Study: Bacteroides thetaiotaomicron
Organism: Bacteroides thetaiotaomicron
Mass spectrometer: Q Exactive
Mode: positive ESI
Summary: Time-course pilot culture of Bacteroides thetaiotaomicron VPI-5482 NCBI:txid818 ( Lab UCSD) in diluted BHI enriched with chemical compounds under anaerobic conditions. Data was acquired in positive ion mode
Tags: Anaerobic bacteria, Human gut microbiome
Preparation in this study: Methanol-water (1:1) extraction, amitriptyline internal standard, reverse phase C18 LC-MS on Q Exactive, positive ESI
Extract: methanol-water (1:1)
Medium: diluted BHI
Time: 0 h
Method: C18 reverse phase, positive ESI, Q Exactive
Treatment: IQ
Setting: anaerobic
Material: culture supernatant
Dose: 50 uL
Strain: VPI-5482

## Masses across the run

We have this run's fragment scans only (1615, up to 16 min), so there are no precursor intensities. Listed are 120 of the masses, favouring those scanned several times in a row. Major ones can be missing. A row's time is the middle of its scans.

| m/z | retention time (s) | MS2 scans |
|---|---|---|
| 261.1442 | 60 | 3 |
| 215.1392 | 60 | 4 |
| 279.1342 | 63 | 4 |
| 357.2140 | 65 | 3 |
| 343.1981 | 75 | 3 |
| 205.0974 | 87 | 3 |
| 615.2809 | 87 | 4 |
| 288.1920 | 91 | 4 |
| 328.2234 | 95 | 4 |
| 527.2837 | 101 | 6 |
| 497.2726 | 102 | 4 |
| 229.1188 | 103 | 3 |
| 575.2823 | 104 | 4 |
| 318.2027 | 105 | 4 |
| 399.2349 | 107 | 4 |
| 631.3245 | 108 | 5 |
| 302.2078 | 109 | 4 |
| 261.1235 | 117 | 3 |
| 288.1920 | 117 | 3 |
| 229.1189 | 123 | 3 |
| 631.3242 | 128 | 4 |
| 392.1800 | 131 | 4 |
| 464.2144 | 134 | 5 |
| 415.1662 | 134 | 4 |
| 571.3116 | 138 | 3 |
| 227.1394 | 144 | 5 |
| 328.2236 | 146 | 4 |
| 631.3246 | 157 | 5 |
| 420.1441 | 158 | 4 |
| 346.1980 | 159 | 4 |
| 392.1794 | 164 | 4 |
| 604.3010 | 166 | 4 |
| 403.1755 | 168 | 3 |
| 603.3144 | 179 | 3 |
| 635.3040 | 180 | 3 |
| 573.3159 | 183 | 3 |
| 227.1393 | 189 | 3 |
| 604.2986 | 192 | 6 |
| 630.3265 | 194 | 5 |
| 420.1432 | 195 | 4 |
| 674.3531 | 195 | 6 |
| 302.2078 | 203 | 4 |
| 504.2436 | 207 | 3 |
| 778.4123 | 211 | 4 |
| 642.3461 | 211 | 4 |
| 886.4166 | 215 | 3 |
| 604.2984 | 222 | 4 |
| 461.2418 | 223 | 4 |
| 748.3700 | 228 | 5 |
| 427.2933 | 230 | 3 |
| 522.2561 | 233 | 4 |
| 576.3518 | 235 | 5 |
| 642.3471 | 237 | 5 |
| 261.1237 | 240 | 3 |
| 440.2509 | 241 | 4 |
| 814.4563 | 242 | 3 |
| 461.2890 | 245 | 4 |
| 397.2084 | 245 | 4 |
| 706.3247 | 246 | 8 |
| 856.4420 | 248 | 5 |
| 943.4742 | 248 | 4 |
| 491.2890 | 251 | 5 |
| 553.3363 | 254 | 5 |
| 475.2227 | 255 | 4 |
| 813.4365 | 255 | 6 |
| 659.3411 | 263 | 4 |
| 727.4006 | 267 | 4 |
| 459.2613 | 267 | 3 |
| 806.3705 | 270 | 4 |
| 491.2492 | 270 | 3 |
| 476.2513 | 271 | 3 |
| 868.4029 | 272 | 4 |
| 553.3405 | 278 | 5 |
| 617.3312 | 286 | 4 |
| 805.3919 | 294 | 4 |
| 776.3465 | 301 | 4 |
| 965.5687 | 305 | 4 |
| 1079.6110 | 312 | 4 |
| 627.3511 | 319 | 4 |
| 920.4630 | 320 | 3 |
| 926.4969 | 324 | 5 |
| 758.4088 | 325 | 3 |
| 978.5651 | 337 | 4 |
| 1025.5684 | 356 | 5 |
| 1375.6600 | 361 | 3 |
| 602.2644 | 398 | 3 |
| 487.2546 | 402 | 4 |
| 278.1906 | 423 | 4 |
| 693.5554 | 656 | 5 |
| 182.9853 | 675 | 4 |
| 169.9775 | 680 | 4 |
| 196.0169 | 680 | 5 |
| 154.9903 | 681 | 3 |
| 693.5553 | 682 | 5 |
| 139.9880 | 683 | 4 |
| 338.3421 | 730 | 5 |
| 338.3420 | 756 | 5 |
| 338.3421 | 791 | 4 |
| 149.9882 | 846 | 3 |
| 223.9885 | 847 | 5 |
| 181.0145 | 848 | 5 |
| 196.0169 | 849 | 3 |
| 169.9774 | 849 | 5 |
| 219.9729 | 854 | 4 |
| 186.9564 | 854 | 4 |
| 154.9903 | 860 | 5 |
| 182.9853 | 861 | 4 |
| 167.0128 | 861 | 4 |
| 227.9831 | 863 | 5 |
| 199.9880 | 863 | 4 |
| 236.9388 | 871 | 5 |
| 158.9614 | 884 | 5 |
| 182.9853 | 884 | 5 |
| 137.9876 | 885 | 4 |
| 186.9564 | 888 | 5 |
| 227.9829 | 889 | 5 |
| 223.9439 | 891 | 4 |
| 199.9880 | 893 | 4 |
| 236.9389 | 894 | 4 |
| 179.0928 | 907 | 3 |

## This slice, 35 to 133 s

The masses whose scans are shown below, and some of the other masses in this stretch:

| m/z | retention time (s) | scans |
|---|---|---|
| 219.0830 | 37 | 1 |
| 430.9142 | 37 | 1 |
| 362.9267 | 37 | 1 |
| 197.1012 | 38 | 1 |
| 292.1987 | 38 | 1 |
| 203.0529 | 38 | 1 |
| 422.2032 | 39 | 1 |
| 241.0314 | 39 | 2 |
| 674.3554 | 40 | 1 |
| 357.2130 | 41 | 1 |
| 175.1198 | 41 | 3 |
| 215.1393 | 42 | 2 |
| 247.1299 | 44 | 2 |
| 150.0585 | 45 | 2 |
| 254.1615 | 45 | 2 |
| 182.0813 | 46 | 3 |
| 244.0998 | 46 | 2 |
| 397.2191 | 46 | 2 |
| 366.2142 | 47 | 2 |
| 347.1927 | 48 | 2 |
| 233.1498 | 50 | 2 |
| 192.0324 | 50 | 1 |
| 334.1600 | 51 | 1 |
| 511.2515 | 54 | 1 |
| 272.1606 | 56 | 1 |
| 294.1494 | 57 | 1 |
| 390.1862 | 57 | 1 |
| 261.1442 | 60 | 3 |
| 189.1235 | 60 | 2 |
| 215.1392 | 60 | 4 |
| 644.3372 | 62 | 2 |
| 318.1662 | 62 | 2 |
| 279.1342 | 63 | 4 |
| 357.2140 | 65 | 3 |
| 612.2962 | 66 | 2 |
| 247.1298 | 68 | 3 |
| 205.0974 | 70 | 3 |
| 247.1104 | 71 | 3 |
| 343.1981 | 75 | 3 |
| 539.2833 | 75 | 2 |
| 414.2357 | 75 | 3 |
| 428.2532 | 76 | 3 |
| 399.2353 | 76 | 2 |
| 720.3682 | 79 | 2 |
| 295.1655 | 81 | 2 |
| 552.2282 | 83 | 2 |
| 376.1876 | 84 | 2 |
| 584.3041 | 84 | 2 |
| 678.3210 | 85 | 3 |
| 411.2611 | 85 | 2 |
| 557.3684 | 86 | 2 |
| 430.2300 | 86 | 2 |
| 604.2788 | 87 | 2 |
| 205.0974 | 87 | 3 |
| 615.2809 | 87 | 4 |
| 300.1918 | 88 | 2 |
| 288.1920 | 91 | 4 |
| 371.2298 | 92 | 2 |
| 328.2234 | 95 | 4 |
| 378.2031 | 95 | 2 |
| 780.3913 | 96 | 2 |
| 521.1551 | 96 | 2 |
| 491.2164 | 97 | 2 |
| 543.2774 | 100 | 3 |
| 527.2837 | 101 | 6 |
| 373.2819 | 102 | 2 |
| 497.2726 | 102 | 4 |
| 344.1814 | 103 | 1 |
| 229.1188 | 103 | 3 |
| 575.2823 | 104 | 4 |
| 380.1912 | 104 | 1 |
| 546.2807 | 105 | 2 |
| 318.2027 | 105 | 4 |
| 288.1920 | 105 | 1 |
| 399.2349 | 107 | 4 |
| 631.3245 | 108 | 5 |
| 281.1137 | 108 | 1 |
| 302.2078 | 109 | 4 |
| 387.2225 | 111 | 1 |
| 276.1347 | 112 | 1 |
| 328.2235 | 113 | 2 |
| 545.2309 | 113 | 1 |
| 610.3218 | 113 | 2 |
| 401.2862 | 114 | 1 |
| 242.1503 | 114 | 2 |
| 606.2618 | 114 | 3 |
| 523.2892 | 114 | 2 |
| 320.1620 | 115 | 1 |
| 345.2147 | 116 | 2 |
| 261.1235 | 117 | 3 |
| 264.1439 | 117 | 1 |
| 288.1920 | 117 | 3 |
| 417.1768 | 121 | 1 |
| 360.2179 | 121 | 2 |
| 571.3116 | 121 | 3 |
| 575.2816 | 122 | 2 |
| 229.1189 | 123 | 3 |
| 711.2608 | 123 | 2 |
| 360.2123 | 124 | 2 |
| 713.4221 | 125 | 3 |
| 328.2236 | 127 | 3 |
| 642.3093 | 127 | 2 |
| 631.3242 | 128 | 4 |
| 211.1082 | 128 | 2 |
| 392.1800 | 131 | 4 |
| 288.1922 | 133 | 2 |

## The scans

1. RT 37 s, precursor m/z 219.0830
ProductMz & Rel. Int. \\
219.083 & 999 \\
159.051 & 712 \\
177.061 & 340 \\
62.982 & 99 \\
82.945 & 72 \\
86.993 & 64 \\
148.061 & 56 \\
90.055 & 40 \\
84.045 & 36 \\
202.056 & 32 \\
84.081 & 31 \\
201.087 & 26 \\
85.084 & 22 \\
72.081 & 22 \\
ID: Formula: undetermined. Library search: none.

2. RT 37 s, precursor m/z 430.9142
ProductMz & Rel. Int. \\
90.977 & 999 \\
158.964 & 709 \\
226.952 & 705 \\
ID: Likely salt cluster ion. Estimated probability 0.84.

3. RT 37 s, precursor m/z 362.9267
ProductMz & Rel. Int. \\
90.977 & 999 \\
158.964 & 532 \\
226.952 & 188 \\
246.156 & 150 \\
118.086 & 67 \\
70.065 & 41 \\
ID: Likely salt cluster ion. Estimated probability 0.80.

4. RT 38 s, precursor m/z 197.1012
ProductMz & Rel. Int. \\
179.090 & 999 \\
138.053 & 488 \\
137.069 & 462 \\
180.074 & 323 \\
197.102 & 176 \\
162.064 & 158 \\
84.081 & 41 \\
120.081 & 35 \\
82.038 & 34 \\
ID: Arginine, C6H14N4O2, [M+Na]+, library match (level 2). SMILES N=C(N)NCCCC(N)C(=O)O. Belongs to Carboxylic acids and derivatives.
Assigned peaks: 197.102 C6H14N4NaO2+ (precursor) | 180.074 C6H11N3NaO2+ loss of NH3 | 179.090 C6H12N4NaO+ loss of H2O | 138.053 C5H9NNaO2+ loss of CH5N3 | 137.069 C5H10N2NaO+ loss of CH4N2O

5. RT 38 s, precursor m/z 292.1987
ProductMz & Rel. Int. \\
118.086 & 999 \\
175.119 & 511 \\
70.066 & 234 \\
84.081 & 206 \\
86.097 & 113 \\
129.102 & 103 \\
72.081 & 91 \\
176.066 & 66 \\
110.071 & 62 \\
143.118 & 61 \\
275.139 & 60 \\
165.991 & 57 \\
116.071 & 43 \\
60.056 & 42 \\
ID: By mass alone: 143.118 C7H15N2O+, 129.102 C6H13N2O+, 118.086 C5H12NO2+, 110.071 C5H8N3+, 86.097 C5H12N+, 84.081 C5H10N+, 72.081 C4H10N+, 70.066 C4H8N+. Commonly read as 84.081 (lysine or pipecolate immonium), 70.066 (proline immonium), though other structures fit. Formula candidates: C11H26N5O4+, score 0.10. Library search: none.

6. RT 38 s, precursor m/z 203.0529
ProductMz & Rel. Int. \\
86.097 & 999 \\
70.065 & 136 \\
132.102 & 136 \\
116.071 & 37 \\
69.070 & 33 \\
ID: Formula: undetermined. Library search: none.

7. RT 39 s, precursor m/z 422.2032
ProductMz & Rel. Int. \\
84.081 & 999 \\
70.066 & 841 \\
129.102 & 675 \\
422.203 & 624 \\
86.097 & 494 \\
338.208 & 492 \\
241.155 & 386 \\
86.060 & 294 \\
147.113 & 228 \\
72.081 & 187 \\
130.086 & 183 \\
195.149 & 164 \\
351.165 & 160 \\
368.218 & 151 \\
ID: By mass alone: 147.113 C6H15N2O2+, 130.086 C6H12NO2+, 129.102 C6H13N2O+, 86.097 C5H12N+, 86.060 C4H8NO+, 84.081 C5H10N+, 72.081 C4H10N+, 70.066 C4H8N+. Commonly read as 86.097 (leucine or isoleucine immonium), 84.081 (lysine or pipecolate immonium), 70.066 (proline immonium), though other structures fit. Formula: undetermined. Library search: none.

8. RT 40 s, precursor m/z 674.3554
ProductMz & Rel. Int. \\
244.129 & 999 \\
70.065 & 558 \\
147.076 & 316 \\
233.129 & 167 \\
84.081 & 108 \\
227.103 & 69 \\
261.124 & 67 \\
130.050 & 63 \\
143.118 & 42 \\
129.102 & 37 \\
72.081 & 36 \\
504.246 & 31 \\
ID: [M+H]+ of C32H47N7O9; a weak lead is CC(N)C(=O)NC(C(=O)N1CCCC1C(=O)NC(Cc1ccc(O)cc1)C(=O)N1CCCC1C(=O)NC(CCC(N)=O)C(=O)O)C(C)C or something close to it. Estimated probability 0.56. Likely class: Carboxylic acids and derivatives.
Assigned peaks: 261.124 C14H17N2O3+ | 244.129 C10H18N3O4+ | 233.129 C13H17N2O2+ | 227.103 C10H15N2O4+ | 147.076 C5H11N2O3+ | 143.118 C7H15N2O+ | 130.050 C5H8NO3+ | 84.081 C5H10N+ | 70.065 C4H8N+

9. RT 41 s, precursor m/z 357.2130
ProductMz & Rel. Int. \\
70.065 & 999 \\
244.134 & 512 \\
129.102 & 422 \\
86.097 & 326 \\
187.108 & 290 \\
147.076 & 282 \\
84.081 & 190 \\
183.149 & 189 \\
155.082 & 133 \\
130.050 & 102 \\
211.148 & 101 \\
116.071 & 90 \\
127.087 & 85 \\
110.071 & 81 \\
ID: Ion C16H29N4O5+, likely [M+H]+ of C16H28N4O5; structure open. Estimated probability 0.98.
Structure candidates for C16H28N4O5 [M+H]+, most likely first: Leu-Pro-Gln, CC(C)CC(N)C(=O)N1CCCC1C(=O)NC(CCC(N)=O)C(=O)O 15% | Ile-Pro-Gln, CCC(C)C(N)C(=O)N1CCCC1C(=O)NC(CCC(N)=O)C(=O)O 12% | something else 73%
Assigned peaks: 244.134 C15H18NO2+ | 187.108 C8H15N2O3+ | 183.149 C10H19N2O+ | 155.082 C7H11N2O2+ | 147.076 C5H11N2O3+ | 130.050 C5H8NO3+ | 129.102 C6H13N2O+ | 127.087 C6H11N2O+ | 116.071 C5H10NO2+ | 110.071 C5H8N3+ | 86.097 C5H12N+ | 84.081 C5H10N+ | 70.065 C4H8N+

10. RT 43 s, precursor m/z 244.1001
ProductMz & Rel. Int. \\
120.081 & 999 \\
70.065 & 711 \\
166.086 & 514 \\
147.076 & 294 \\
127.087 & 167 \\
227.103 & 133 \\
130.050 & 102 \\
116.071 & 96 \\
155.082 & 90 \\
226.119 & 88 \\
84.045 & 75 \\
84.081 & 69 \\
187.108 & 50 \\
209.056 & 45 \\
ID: By mass alone: 147.076 C5H11N2O3+, 130.050 C5H8NO3+, 120.081 C8H10N+, 116.071 C5H10NO2+, 84.081 C5H10N+, 84.045 C4H6NO+, 70.065 C4H8N+. Commonly read as 120.081 (phenylalanine immonium), 70.065 (proline immonium), though other structures fit. Formula candidates: C11H18NO3S+, score 0.23. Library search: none.

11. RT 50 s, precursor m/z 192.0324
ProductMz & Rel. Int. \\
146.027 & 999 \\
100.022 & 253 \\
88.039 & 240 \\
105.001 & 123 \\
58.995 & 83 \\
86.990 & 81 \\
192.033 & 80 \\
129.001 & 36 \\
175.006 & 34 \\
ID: Tentatively 2-methyl-1,3-thiazolidine-2,4-dicarboxylic acid, CC1(C(=O)O)NC(C(=O)O)CS1 (C6H9NO4S, [M+H]+). Estimated probability 0.50. Likely class: Carboxylic acids and derivatives.
Structure candidates for C6H9NO4S [M+H]+, most likely first: 2-methyl-1,3-thiazolidine-2,4-dicarboxylic acid, CC1(C(=O)O)NC(C(=O)O)CS1 50% | 2-(carboxymethyl)-1,3-thiazolidine-4-carboxylic acid, O=C(O)CC1NC(C(=O)O)CS1 8% | 2-methyl-1,3-thiazolidine-2,5-dicarboxylic acid, CC1(C(=O)O)NCC(C(=O)O)S1 5% | thiomorpholine-3,5-dicarboxylic acid, O=C(O)C1CSCC(C(=O)O)N1 4% | something else 33%
Assigned peaks: 192.033 C6H10NO4S+ (precursor) | 146.027 C5H8NO2S+ loss of CH2O2 | 105.001 C3H5O2S+ loss of C3H5NO2 | 100.022 C4H6NS+ loss of C2H4O4 | 88.039 C3H6NO2+ | 86.990 C3H3OS+ | 58.995 C2H3S+

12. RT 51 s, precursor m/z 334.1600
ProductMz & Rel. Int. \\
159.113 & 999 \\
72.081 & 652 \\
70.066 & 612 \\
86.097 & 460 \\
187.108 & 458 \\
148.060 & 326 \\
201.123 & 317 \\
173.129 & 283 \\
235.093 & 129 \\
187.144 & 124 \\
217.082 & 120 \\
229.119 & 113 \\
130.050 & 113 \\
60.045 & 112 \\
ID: [M+H]+ of C13H23N3O7; a weak lead is Ser-Val-Glu, CC(C)C(NC(=O)C(N)CO)C(=O)NC(CCC(=O)O)C(=O)O or something close to it. Estimated probability 0.51. Likely class: Polypeptides.
Assigned peaks: 235.093 C8H15N2O6+ loss of C5H9NO | 229.119 C10H17N2O4+ | 217.082 C8H13N2O5+ | 201.123 C9H17N2O3+ | 187.144 C9H19N2O2+ | 187.108 C8H15N2O3+ | 173.129 C8H17N2O2+ | 159.113 C7H15N2O2+ | 148.060 C5H10NO4+ | 130.050 C5H8NO3+ | 86.097 C5H12N+ | 72.081 C4H10N+ | 70.066 C4H8N+ | 60.045 C2H6NO+

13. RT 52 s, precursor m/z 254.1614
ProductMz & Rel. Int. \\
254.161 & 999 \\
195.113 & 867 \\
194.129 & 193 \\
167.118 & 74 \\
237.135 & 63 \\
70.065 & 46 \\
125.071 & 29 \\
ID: [M+H]+ of C11H19N5O2; a weak lead is Verpacamide A, NC(N)=NCCCC1NC(=O)C2CCCN2C1=O or something close to it. Estimated probability 0.60. Likely class: Carboxylic acids and derivatives.
Assigned peaks: 254.161 C11H20N5O2+ (precursor) | 237.135 C11H17N4O2+ loss of NH3 | 195.113 C10H15N2O2+ loss of CH5N3 | 194.129 C10H16N3O+ loss of CH4N2O | 167.118 C9H15N2O+ loss of C2H5N3O | 70.065 C4H8N+

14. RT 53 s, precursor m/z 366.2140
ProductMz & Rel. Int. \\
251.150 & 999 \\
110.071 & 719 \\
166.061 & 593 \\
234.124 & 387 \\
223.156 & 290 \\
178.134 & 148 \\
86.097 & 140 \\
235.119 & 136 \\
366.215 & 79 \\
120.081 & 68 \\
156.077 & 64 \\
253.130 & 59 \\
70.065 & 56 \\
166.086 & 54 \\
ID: [M+H]+ of C17H27N5O4; a weak lead is CC(C)CC(N)C(=O)NC(Cc1cnc[nH]1)C(=O)N1CCCC1C(=O)O or something close to it. Estimated probability 0.53.
Structure candidates for C17H27N5O4 [M+H]+, most likely first: CC(C)CC(N)C(=O)NC(Cc1cnc[nH]1)C(=O)N1CCCC1C(=O)O 39% | CCC(C)C(N)C(=O)NC(Cc1cnc[nH]1)C(=O)N1CCCC1C(=O)O 17% | something else 44%
Assigned peaks: 366.215 C17H28N5O4+ (precursor) | 253.130 C11H17N4O3+ | 251.150 C12H19N4O2+ | 235.119 C11H15N4O2+ | 234.124 C12H16N3O2+ | 223.156 C11H19N4O+ | 178.134 C10H16N3+ | 166.086 C9H12NO2+ | 166.061 C7H8N3O2+ | 156.077 C6H10N3O2+ | 120.081 C8H10N+ | 110.071 C5H8N3+ | 86.097 C5H12N+ | 70.065 C4H8N+

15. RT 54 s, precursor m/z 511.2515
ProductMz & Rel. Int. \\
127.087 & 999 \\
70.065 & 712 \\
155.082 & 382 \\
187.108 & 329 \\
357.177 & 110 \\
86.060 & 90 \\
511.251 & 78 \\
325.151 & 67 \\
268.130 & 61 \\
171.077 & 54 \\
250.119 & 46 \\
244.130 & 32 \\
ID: [M+H]+ of C22H34N6O8; a weak lead is CC(NC(=O)C1CCCN1C(=O)CNC(=O)C1CC(O)CN1C(=O)C1CCCN1C(=O)CN)C(=O)O or something close to it. Estimated probability 0.65. Likely class: Polypeptides.
Assigned peaks: 511.251 C22H35N6O8+ (precursor) | 357.177 C15H25N4O6+ | 325.151 C14H21N4O5+ | 268.130 C12H18N3O4+ | 250.119 C12H16N3O3+ | 187.108 C8H15N2O3+ | 171.077 C7H11N2O3+ | 155.082 C7H11N2O2+ | 127.087 C6H11N2O+ | 86.060 C4H8NO+ | 70.065 C4H8N+

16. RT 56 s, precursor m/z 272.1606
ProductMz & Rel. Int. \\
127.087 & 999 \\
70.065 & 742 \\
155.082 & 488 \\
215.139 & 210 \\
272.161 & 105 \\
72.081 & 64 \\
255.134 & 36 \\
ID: [M+H]+ of C12H21N3O4; a weak lead is Gly-Pro-Val, CC(C)C(NC(=O)C1CCCN1C(=O)CN)C(=O)O or something close to it. Estimated probability 0.68. Likely class: Polypeptides.
Assigned peaks: 272.161 C12H22N3O4+ (precursor) | 215.139 C10H19N2O3+ loss of C2H3NO | 155.082 C7H11N2O2+ | 127.087 C6H11N2O+ | 72.081 C4H10N+ | 70.065 C4H8N+

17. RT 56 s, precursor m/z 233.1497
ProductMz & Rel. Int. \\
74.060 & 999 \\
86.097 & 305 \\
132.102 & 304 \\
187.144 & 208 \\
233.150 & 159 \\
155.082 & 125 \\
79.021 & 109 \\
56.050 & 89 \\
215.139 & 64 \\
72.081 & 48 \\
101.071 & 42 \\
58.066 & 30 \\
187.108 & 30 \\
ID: Ion C10H21N2O4+, likely [M+H]+ of C10H20N2O4; structure open. Estimated probability 0.98. Likely class: Carboxylic acids and derivatives.
Assigned peaks: 233.150 C10H21N2O4+ (precursor) | 215.139 C10H19N2O3+ loss of H2O | 187.144 C9H19N2O2+ loss of CH2O2 | 155.082 C7H11N2O2+ | 132.102 C6H14NO2+ | 101.071 C4H9N2O+ | 86.097 C5H12N+ | 74.060 C3H8NO+ | 72.081 C4H10N+ | 56.050 C3H6N+

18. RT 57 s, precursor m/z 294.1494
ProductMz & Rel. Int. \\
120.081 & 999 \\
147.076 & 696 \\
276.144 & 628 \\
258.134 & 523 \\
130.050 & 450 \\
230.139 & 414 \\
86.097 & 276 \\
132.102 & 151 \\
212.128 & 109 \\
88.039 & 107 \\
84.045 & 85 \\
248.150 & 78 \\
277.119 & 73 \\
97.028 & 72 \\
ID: By mass alone: 147.076 C5H11N2O3+, 132.102 C6H14NO2+, 130.050 C5H8NO3+, 120.081 C8H10N+, 97.028 C5H5O2+, 88.039 C3H6NO2+, 86.097 C5H12N+, 84.045 C4H6NO+. Commonly read as 120.081 (phenylalanine immonium), 86.097 (leucine or isoleucine immonium), though other structures fit. Formula: undetermined. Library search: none.

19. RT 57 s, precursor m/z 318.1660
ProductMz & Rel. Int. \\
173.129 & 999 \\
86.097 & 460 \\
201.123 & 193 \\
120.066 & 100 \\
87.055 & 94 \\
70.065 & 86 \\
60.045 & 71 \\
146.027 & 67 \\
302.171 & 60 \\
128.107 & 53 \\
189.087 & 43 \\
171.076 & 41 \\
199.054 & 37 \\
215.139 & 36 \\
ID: Ion C13H24N3O6+, likely [M+H]+ of C13H23N3O6; structure open. Estimated probability 0.77.
Assigned peaks: 201.123 C9H17N2O3+ | 189.087 C7H13N2O4+ | 173.129 C8H17N2O2+ | 171.076 C7H11N2O3+ | 128.107 C7H14NO+ | 120.066 C4H10NO3+ | 87.055 C3H7N2O+ | 86.097 C5H12N+ | 70.065 C4H8N+ | 60.045 C2H6NO+

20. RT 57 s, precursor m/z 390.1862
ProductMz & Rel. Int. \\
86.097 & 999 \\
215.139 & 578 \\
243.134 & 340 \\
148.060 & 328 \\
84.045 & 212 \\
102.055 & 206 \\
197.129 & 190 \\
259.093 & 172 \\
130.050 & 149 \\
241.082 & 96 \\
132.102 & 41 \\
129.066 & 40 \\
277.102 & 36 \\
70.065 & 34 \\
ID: [M+H]+ of C16H27N3O8; a weak lead is Leu-Glu-Glu, CC(C)CC(N)C(=O)NC(CCC(=O)O)C(=O)NC(CCC(=O)O)C(=O)O or something close to it. Estimated probability 0.52. Likely class: Polypeptides.
Structure candidates for C16H27N3O8 [M+H]+, most likely first: Leu-Glu-Glu, CC(C)CC(N)C(=O)NC(CCC(=O)O)C(=O)NC(CCC(=O)O)C(=O)O 40% | Ile-Glu-Glu, CCC(C)C(N)C(=O)NC(CCC(=O)O)C(=O)NC(CCC(=O)O)C(=O)O 6% | something else 54%
Assigned peaks: 259.093 C10H15N2O6+ | 243.134 C11H19N2O4+ | 241.082 C10H13N2O5+ | 215.139 C10H19N2O3+ | 197.129 C10H17N2O2+ | 148.060 C5H10NO4+ | 132.102 C6H14NO2+ | 130.050 C5H8NO3+ | 102.055 C4H8NO2+ | 86.097 C5H12N+ | 84.045 C4H6NO+

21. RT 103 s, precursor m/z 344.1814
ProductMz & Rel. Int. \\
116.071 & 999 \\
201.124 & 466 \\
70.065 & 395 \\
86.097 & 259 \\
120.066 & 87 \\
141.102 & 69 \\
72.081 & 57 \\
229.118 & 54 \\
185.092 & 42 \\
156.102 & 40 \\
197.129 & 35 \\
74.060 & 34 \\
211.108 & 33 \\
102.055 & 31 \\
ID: [M+H]+ of C15H25N3O6; a weak lead is Asp-Ile-Pro, CCC(C)C(NC(=O)C(N)CC(=O)O)C(=O)N1CCCC1C(=O)O or something close to it. Estimated probability 0.57. Likely class: Carboxylic acids and derivatives.
Assigned peaks: 229.118 C10H17N2O4+ | 201.124 C9H17N2O3+ | 185.092 C8H13N2O3+ | 141.102 C7H13N2O+ | 120.066 C4H10NO3+ | 116.071 C5H10NO2+ | 86.097 C5H12N+ | 72.081 C4H10N+ | 70.065 C4H8N+

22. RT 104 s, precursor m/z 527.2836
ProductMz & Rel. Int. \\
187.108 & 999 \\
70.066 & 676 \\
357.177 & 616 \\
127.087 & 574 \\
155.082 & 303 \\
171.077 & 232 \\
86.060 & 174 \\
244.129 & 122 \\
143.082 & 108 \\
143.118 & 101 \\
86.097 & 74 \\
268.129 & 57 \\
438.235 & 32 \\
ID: Ion C23H39N6O8+, likely [M+H]+ of C23H38N6O8; structure open. Estimated probability 0.87.
Assigned peaks: 357.177 C15H25N4O6+ | 268.129 C12H18N3O4+ | 244.129 C10H18N3O4+ | 187.108 C8H15N2O3+ | 171.077 C7H11N2O3+ | 155.082 C7H11N2O2+ | 143.118 C7H15N2O+ | 143.082 C6H11N2O2+ | 127.087 C6H11N2O+ | 86.097 C5H12N+ | 86.060 C4H8NO+ | 70.066 C4H8N+

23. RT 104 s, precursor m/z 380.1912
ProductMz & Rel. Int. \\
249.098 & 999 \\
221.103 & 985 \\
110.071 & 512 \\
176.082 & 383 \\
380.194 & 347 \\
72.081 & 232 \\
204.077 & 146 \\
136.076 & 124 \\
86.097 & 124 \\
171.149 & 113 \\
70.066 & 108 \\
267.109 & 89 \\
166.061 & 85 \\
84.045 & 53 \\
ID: Ion C17H26N5O5+, likely [M+H]+ of C17H25N5O5; structure open. Estimated probability 0.73.
Assigned peaks: 380.194 C17H26N5O5+ (precursor) | 267.109 C11H15N4O4+ | 249.098 C11H13N4O3+ | 221.103 C10H13N4O2+ | 204.077 C10H10N3O2+ | 176.082 C9H10N3O+ | 171.149 C9H19N2O+ | 166.061 C7H8N3O2+ | 136.076 C8H10NO+ | 110.071 C5H8N3+ | 86.097 C5H12N+ | 84.045 C4H6NO+ | 72.081 C4H10N+ | 70.066 C4H8N+

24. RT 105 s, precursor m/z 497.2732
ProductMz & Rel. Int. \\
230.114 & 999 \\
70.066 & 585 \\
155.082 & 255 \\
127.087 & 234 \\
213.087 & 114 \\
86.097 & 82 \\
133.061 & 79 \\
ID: [M+H]+ of C22H36N6O7; a weak lead is CCC(C)C(NC(=O)C1CCCN1C(=O)CN)C(=O)N1CCCC1C(=O)NC(CC(N)=O)C(=O)O or something close to it. Estimated probability 0.52. Likely class: Polypeptides.
Structure candidates for C22H36N6O7 [M+H]+, most likely first: CCC(C)C(NC(=O)C1CCCN1C(=O)CN)C(=O)N1CCCC1C(=O)NC(CC(N)=O)C(=O)O 20% | CC(C)CC(NC(=O)C1CCCN1C(=O)CN)C(=O)N1CCCC1C(=O)NC(CC(N)=O)C(=O)O (in silico) 6% | something else 74%
Assigned peaks: 230.114 C9H16N3O4+ | 213.087 C9H13N2O4+ | 155.082 C7H11N2O2+ | 133.061 C4H9N2O3+ | 127.087 C6H11N2O+ | 86.097 C5H12N+ | 70.066 C4H8N+

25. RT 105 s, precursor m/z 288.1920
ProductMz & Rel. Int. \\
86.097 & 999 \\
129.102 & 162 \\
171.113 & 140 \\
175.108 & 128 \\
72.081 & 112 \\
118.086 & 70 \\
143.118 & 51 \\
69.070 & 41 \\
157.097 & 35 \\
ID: [M+H]+ of C13H25N3O4; a weak lead is Ile-Gly-Val, CCC(C)C(N)C(=O)NCC(=O)NC(C(=O)O)C(C)C or something close to it. Estimated probability 0.57. Likely class: Polypeptides.
Assigned peaks: 175.108 C7H15N2O3+ | 171.113 C8H15N2O2+ | 143.118 C7H15N2O+ | 129.102 C6H13N2O+ | 118.086 C5H12NO2+ | 86.097 C5H12N+ | 72.081 C4H10N+ | 69.070 C5H9+

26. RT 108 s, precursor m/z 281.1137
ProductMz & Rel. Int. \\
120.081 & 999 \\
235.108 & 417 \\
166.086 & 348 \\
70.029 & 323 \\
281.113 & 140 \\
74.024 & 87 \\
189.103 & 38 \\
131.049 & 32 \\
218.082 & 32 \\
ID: Tentatively beta-aspartyl-phenylalanine, NC(CC(=O)NC(Cc1ccccc1)C(=O)O)C(=O)O (C13H16N2O5, [M+H]+). Estimated probability 0.62.
Structure candidates for C13H16N2O5 [M+H]+, most likely first: beta-aspartyl-phenylalanine, NC(CC(=O)NC(Cc1ccccc1)C(=O)O)C(=O)O 62% | Asp-Phe, NC(CC(=O)O)C(=O)NC(Cc1ccccc1)C(=O)O 5% | something else 33%
Assigned peaks: 281.113 C13H17N2O5+ (precursor) | 235.108 C12H15N2O3+ loss of CH2O2 | 166.086 C9H12NO2+ | 120.081 C8H10N+ | 74.024 C2H4NO2+ | 70.029 C3H4NO+

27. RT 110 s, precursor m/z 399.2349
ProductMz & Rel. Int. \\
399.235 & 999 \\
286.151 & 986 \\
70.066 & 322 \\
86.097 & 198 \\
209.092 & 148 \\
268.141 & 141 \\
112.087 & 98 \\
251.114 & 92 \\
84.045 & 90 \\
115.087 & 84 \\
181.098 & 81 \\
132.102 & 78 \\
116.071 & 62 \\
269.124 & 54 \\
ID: Probably not a sample metabolite as such: magnesium adduct ion, MgC18H35N2O6+. Estimated probability 0.51.

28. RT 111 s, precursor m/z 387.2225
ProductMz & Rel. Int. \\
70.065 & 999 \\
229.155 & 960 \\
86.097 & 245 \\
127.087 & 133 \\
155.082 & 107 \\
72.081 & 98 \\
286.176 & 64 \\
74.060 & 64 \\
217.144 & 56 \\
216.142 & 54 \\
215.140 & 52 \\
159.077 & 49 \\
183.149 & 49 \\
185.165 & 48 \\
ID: Ion C17H31N4O6+, likely [M+H]+ of C17H30N4O6; structure open. Estimated probability 0.74.
Assigned peaks: 286.176 C13H24N3O4+ | 229.155 C11H21N2O3+ | 217.144 C11H21O4+ | 185.165 C10H21N2O+ | 183.149 C10H19N2O+ | 159.077 C6H11N2O3+ | 155.082 C7H11N2O2+ | 127.087 C6H11N2O+ | 86.097 C5H12N+ | 74.060 C3H8NO+ | 72.081 C4H10N+ | 70.065 C4H8N+

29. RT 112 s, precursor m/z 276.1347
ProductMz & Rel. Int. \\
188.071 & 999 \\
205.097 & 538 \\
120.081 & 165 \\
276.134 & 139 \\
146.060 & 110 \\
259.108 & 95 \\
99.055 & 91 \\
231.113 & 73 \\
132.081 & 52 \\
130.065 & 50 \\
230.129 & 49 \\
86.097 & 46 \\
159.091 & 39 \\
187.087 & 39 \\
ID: [M+H]+ of C14H17N3O3; a weak lead is Alanyl-tryptophan, CC(N)C(=O)NC(Cc1c[nH]c2ccccc12)C(=O)O or something close to it. Estimated probability 0.69. Likely class: Carboxylic acids and derivatives.
Assigned peaks: 276.134 C14H18N3O3+ (precursor) | 259.108 C14H15N2O3+ loss of NH3 | 231.113 C13H15N2O2+ loss of CH3NO | 230.129 C13H16N3O+ loss of CH2O2 | 205.097 C11H13N2O2+ loss of C3H5NO | 188.071 C11H10NO2+ loss of C3H8N2O | 146.060 C9H8NO+ | 132.081 C9H10N+ | 130.065 C9H8N+ | 120.081 C8H10N+ | 99.055 C4H7N2O+ | 86.097 C5H12N+

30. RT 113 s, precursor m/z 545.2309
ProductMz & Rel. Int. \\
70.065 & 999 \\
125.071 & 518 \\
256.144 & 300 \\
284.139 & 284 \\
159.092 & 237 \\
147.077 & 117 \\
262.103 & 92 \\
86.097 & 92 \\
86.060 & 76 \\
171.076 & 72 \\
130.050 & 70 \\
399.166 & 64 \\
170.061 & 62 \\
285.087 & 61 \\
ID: By mass alone: 171.076 C7H11N2O3+, 159.092 C10H11N2+, 147.077 C5H11N2O3+, 130.050 C5H8NO3+, 125.071 C6H9N2O+, 86.097 C5H12N+, 86.060 C4H8NO+, 70.065 C4H8N+. Commonly read as 159.092 (tryptophan immonium), 70.065 (proline immonium), though other structures fit. Formula candidates: C19H37N4O14+, score 0.46. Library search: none.

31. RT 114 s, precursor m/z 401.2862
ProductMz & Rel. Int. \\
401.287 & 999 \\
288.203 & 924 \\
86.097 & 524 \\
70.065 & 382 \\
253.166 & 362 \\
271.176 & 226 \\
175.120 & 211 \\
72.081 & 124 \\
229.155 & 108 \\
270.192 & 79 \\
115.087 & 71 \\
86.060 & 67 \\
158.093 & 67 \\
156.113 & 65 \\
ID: [M+H]+ of C18H36N6O4; a weak lead is Ile-Arg-Leu, CCC(C)C(N)C(=O)NC(CCCN=C(N)N)C(=O)NC(CC(C)C)C(=O)O or something close to it. Estimated probability 0.52. Likely class: Polypeptides.
Assigned peaks: 401.287 C18H37N6O4+ (precursor) | 288.203 C12H26N5O3+ | 271.176 C12H23N4O3+ | 270.192 C12H24N5O2+ | 253.166 C12H21N4O2+ | 229.155 C11H21N2O3+ | 175.120 C6H15N4O2+ | 158.093 C6H12N3O2+ | 156.113 C7H14N3O+ | 115.087 C5H11N2O+ | 86.097 C5H12N+ | 86.060 C4H8NO+ | 72.081 C4H10N+ | 70.065 C4H8N+

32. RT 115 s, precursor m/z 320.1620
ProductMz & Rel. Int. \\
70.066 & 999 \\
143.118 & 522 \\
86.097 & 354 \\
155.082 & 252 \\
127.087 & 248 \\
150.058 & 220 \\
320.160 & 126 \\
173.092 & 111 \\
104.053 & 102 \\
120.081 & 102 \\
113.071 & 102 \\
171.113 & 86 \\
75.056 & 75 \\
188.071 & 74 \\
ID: Ion C16H22N3O4+, likely [M+H]+ of C16H21N3O4; structure open. Estimated probability 0.71.
Structure candidates for C16H21N3O4 [M+H]+, most likely first: Pro-Gly-Phe, O=C(CNC(=O)C1CCCN1)NC(Cc1ccccc1)C(=O)O 14% | Phe-Pro-Gly, NC(Cc1ccccc1)C(=O)N1CCCC1C(=O)NCC(=O)O 8% | Gly-Pro-Phe, NCC(=O)N1CCCC1C(=O)NC(Cc1ccccc1)C(=O)O 6% | something else 72%
Assigned peaks: 320.160 C16H22N3O4+ (precursor) | 188.071 C11H10NO2+ | 173.092 C7H13N2O3+ | 171.113 C8H15N2O2+ | 155.082 C7H11N2O2+ | 143.118 C7H15N2O+ | 127.087 C6H11N2O+ | 120.081 C8H10N+ | 113.071 C5H9N2O+ | 86.097 C5H12N+ | 75.056 C2H7N2O+ | 70.066 C4H8N+

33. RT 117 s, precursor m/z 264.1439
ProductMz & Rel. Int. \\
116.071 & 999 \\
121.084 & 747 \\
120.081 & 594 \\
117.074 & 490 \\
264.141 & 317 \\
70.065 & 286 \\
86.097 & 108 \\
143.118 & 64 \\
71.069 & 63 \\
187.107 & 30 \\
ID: By mass alone: 143.118 C7H15N2O+, 116.071 C5H10NO2+, 86.097 C5H12N+, 70.065 C4H8N+. Commonly read as 70.065 (proline immonium), though other structures fit. Formula: undetermined. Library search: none.

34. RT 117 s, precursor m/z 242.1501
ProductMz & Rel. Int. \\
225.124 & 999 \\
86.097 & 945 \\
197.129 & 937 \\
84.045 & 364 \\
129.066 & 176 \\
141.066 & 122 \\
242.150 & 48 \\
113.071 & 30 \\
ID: [M+H]+ of C11H19N3O3; a weak lead is CC(C)CC1NC(=O)C(CCC(N)=O)NC1=O or something close to it. Estimated probability 0.64. Likely class: Carboxylic acids and derivatives.
Assigned peaks: 242.150 C11H20N3O3+ (precursor) | 225.124 C11H17N2O3+ loss of NH3 | 197.129 C10H17N2O2+ loss of CH3NO | 141.066 C6H9N2O2+ | 129.066 C5H9N2O2+ | 86.097 C5H12N+ | 84.045 C4H6NO+

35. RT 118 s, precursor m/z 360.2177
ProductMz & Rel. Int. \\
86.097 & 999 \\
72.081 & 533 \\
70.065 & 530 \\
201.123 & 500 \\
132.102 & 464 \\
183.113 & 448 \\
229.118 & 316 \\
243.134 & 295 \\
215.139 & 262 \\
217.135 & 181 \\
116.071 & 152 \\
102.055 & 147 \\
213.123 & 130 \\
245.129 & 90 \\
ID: Best ion formula, uncertain: C21H30NO4+. The call may need more than this one scan. Estimated probability 0.71.
Assigned peaks: 132.102 C6H14NO2+ | 116.071 C5H10NO2+ | 102.055 C4H8NO2+ | 86.097 C5H12N+ | 72.081 C4H10N+ | 70.065 C4H8N+

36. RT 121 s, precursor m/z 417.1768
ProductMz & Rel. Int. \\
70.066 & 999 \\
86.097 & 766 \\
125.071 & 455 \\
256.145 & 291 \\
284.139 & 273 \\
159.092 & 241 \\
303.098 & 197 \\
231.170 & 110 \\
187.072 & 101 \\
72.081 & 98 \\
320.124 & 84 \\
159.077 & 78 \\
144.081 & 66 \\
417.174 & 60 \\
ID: Likely O=C(O)CC(NC(=O)C(Cc1c[nH]c2ccccc12)NC(=O)C1CCCN1)C(=O)O or a close isomer (C20H24N4O6, [M+H]+). Estimated probability 0.73. Likely class: Peptidomimetics.
Assigned peaks: 417.174 C20H25N4O6+ (precursor) | 320.124 C15H18N3O5+ loss of C5H7NO | 303.098 C15H15N2O5+ | 284.139 C16H18N3O2+ | 256.145 C15H18N3O+ | 187.072 C7H11N2O4+ | 159.092 C10H11N2+ | 159.077 C6H11N2O3+ | 144.081 C10H10N+ | 125.071 C6H9N2O+ | 86.097 C5H12N+ | 72.081 C4H10N+ | 70.066 C4H8N+

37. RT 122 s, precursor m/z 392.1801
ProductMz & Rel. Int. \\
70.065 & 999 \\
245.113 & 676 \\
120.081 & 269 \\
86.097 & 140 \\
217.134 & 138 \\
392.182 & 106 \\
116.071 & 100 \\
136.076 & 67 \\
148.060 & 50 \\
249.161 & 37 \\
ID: Ion C19H26N3O6+, likely [M+H]+ of C19H25N3O6; structure open. Estimated probability 0.78.
Structure candidates for C19H25N3O6 [M+H]+, most likely first: Pro-Phe-Glu, O=C(O)CCC(NC(=O)C(Cc1ccccc1)NC(=O)C1CCCN1)C(=O)O 9% | Pro-Glu-Phe, O=C(O)CCC(NC(=O)C1CCCN1)C(=O)NC(Cc1ccccc1)C(=O)O 9% | COC(=O)C(CC(=O)O)NC(=O)C1CCCN1C(=O)C(N)Cc1ccccc1 (in silico) 3% | something else 79%
Assigned peaks: 392.182 C19H26N3O6+ (precursor) | 245.113 C10H17N2O5+ | 217.134 C13H17N2O+ | 148.060 C5H10NO4+ | 136.076 C8H10NO+ | 120.081 C8H10N+ | 116.071 C5H10NO2+ | 86.097 C5H12N+ | 70.065 C4H8N+

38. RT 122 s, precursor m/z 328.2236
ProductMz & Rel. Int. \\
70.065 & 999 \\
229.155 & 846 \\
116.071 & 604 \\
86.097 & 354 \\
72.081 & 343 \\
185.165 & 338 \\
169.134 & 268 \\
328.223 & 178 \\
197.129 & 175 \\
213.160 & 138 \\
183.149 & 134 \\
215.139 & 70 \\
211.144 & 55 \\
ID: [M+H]+ of C16H29N3O4; a weak lead is Diprotin B, CC(C)CC(NC(=O)C1CCCN1C(=O)C(N)C(C)C)C(=O)O or something close to it. Estimated probability 0.52. Likely class: Carboxylic acids and derivatives.
Structure candidates for C16H29N3O4 [M+H]+, most likely first: Diprotin B, CC(C)CC(NC(=O)C1CCCN1C(=O)C(N)C(C)C)C(=O)O 30% | CCC(C)C(NC(=O)C1CCCN1C(=O)C(N)C(C)C)C(=O)O 11% | something else 59%
Assigned peaks: 328.223 C16H30N3O4+ (precursor) | 229.155 C11H21N2O3+ loss of C5H9NO | 215.139 C10H19N2O3+ | 213.160 C11H21N2O2+ | 211.144 C11H19N2O2+ | 197.129 C10H17N2O2+ | 185.165 C10H21N2O+ | 183.149 C10H19N2O+ | 169.134 C9H17N2O+ | 116.071 C5H10NO2+ | 86.097 C5H12N+ | 72.081 C4H10N+ | 70.065 C4H8N+

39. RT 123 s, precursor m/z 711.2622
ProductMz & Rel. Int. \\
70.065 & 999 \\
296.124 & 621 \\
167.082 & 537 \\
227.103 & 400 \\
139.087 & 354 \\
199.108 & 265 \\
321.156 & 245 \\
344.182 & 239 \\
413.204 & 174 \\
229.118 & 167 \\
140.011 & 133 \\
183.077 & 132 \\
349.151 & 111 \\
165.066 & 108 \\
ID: By mass alone: 167.082 C8H11N2O2+, 139.087 C7H11N2O+, 70.065 C4H8N+. Commonly read as 70.065 (proline immonium), though other structures fit. Formula: undetermined. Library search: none.

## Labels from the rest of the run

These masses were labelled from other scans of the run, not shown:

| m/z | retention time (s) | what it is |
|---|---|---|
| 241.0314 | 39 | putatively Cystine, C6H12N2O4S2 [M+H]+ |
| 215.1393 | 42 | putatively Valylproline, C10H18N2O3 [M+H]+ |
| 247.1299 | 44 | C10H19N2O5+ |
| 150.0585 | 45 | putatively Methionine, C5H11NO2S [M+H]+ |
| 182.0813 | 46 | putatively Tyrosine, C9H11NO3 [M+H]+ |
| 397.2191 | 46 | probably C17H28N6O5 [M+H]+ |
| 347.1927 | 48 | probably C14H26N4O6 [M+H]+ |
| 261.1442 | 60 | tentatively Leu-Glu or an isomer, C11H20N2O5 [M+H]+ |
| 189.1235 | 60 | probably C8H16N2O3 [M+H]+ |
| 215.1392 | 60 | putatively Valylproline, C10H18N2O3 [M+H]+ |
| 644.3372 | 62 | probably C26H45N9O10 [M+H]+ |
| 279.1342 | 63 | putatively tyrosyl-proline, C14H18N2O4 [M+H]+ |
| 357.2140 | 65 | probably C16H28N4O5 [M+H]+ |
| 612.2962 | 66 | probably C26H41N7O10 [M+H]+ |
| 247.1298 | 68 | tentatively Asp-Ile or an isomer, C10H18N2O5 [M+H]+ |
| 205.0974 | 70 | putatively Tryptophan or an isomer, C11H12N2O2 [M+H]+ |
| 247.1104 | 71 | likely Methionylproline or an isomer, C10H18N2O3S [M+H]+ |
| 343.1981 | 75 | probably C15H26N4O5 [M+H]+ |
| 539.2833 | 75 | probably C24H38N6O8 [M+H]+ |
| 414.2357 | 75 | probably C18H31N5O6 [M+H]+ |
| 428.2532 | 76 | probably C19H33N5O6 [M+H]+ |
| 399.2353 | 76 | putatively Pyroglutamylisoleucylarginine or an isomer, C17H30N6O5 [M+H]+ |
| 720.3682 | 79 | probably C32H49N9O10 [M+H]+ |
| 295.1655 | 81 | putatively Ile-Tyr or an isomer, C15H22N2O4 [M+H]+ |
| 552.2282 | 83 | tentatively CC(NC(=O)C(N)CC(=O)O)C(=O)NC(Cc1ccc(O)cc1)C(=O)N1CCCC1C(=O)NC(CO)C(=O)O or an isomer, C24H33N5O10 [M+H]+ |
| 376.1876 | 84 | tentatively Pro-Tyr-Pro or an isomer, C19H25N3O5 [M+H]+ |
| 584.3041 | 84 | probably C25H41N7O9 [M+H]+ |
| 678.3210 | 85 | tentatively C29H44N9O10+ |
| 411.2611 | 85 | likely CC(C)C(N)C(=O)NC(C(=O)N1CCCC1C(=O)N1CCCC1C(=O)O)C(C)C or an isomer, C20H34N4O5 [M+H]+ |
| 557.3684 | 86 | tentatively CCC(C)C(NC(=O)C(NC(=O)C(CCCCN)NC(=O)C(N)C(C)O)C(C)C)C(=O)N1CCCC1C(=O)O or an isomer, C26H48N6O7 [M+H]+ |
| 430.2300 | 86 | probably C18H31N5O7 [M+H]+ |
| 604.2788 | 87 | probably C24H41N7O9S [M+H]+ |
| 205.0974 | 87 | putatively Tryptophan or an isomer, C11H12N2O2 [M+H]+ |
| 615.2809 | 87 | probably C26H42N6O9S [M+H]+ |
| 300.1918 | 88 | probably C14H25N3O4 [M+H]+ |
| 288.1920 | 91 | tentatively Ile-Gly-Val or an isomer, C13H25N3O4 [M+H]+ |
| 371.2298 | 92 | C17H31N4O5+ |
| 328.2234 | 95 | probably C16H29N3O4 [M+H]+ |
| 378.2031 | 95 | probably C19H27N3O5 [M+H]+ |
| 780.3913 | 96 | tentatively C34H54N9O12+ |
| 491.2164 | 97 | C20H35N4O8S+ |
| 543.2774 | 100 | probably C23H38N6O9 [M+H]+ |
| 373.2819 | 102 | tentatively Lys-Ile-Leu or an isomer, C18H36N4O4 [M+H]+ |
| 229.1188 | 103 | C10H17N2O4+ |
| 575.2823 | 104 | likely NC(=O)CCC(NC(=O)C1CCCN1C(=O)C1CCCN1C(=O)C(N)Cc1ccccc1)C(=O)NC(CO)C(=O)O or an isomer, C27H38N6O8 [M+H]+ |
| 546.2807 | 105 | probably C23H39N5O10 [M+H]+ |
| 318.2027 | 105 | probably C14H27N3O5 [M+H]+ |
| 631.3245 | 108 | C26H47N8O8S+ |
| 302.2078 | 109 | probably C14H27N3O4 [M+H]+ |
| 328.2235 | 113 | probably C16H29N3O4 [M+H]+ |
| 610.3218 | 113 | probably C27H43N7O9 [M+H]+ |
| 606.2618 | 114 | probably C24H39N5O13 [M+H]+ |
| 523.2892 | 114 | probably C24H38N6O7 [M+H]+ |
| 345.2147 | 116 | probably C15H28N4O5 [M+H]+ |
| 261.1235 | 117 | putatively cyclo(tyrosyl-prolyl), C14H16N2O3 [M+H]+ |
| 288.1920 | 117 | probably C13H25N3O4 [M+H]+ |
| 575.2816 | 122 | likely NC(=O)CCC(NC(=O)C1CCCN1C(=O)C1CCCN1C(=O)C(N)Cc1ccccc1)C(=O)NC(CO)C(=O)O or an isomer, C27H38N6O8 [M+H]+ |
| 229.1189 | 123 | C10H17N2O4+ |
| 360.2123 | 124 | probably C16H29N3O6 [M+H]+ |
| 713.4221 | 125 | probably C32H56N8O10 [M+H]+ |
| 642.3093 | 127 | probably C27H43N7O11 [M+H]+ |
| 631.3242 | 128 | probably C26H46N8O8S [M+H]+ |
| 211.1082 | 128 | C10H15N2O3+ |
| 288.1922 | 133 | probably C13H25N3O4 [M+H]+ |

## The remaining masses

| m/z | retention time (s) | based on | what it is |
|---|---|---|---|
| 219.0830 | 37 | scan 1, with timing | probably [M+2Na-H]+ of the molecule that gives 197.1012 (putatively Arginine) |
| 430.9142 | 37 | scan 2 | probably a salt cluster ion |
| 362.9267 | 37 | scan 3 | probably a salt cluster ion |
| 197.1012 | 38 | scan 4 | putatively Arginine, C6H14N4O2 [M+Na]+ |
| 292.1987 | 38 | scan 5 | unknown |
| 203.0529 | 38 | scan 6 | unknown |
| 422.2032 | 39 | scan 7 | unknown |
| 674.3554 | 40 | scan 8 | tentatively CC(N)C(=O)NC(C(=O)N1CCCC1C(=O)NC(Cc1ccc(O)cc1)C(=O)N1CCCC1C(=O)NC(CCC(N)=O)C(=O)O)C(C)C or an isomer, C32H47N7O9 [M+H]+ |
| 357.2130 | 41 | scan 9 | probably C16H28N4O5 [M+H]+ |
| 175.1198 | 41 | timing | probably [M+H]+ of the molecule that gives 197.1012 (putatively Arginine) |
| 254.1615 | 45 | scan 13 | tentatively Verpacamide A or an isomer, C11H19N5O2 [M+H]+ |
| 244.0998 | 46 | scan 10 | unknown |
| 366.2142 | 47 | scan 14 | tentatively CC(C)CC(N)C(=O)NC(Cc1cnc[nH]1)C(=O)N1CCCC1C(=O)O or an isomer, C17H27N5O4 [M+H]+ |
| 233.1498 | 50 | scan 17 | probably C10H20N2O4 [M+H]+ |
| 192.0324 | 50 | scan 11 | tentatively 2-methyl-1,3-thiazolidine-2,4-dicarboxylic acid, C6H9NO4S [M+H]+ |
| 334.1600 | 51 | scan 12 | tentatively Ser-Val-Glu or an isomer, C13H23N3O7 [M+H]+ |
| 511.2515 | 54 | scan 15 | tentatively CC(NC(=O)C1CCCN1C(=O)CNC(=O)C1CC(O)CN1C(=O)C1CCCN1C(=O)CN)C(=O)O or an isomer, C22H34N6O8 [M+H]+ |
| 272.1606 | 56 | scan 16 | tentatively Gly-Pro-Val or an isomer, C12H21N3O4 [M+H]+ |
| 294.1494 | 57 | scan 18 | unknown |
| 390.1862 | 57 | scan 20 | tentatively Leu-Glu-Glu or an isomer, C16H27N3O8 [M+H]+ |
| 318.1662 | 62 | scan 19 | probably C13H23N3O6 [M+H]+ |
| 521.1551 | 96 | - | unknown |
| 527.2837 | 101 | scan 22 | probably C23H38N6O8 [M+H]+ |
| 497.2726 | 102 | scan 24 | tentatively CCC(C)C(NC(=O)C1CCCN1C(=O)CN)C(=O)N1CCCC1C(=O)NC(CC(N)=O)C(=O)O or an isomer, C22H36N6O7 [M+H]+ |
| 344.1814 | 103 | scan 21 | tentatively Asp-Ile-Pro or an isomer, C15H25N3O6 [M+H]+ |
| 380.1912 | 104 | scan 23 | probably C17H25N5O5 [M+H]+ |
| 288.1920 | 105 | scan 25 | tentatively Ile-Gly-Val or an isomer, C13H25N3O4 [M+H]+ |
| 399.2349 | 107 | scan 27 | probably a magnesium adduct ion |
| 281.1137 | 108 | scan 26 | tentatively beta-aspartyl-phenylalanine, C13H16N2O5 [M+H]+ |
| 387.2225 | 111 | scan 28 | probably C17H30N4O6 [M+H]+ |
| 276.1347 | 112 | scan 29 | tentatively Alanyl-tryptophan or an isomer, C14H17N3O3 [M+H]+ |
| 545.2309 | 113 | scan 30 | unknown |
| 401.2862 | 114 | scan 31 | tentatively Ile-Arg-Leu or an isomer, C18H36N6O4 [M+H]+ |
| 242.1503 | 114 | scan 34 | tentatively CC(C)CC1NC(=O)C(CCC(N)=O)NC1=O or an isomer, C11H19N3O3 [M+H]+ |
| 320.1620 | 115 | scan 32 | probably C16H21N3O4 [M+H]+ |
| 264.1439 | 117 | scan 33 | unknown |
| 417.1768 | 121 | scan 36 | likely O=C(O)CC(NC(=O)C(Cc1c[nH]c2ccccc12)NC(=O)C1CCCN1)C(=O)O or an isomer, C20H24N4O6 [M+H]+ |
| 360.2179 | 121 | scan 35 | tentatively C21H30NO4+ |
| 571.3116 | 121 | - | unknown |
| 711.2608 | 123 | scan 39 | unknown |
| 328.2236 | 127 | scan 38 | tentatively Diprotin B or an isomer, C16H29N3O4 [M+H]+ |
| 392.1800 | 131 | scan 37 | probably C19H25N3O6 [M+H]+ |

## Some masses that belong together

- At 38 s, 3 masses probably come from one molecule, putatively Arginine (C6H14N4O2): 197.1012 [M+Na]+, 175.1198 [M+H]+ and 219.0830 [M+2Na-H]+.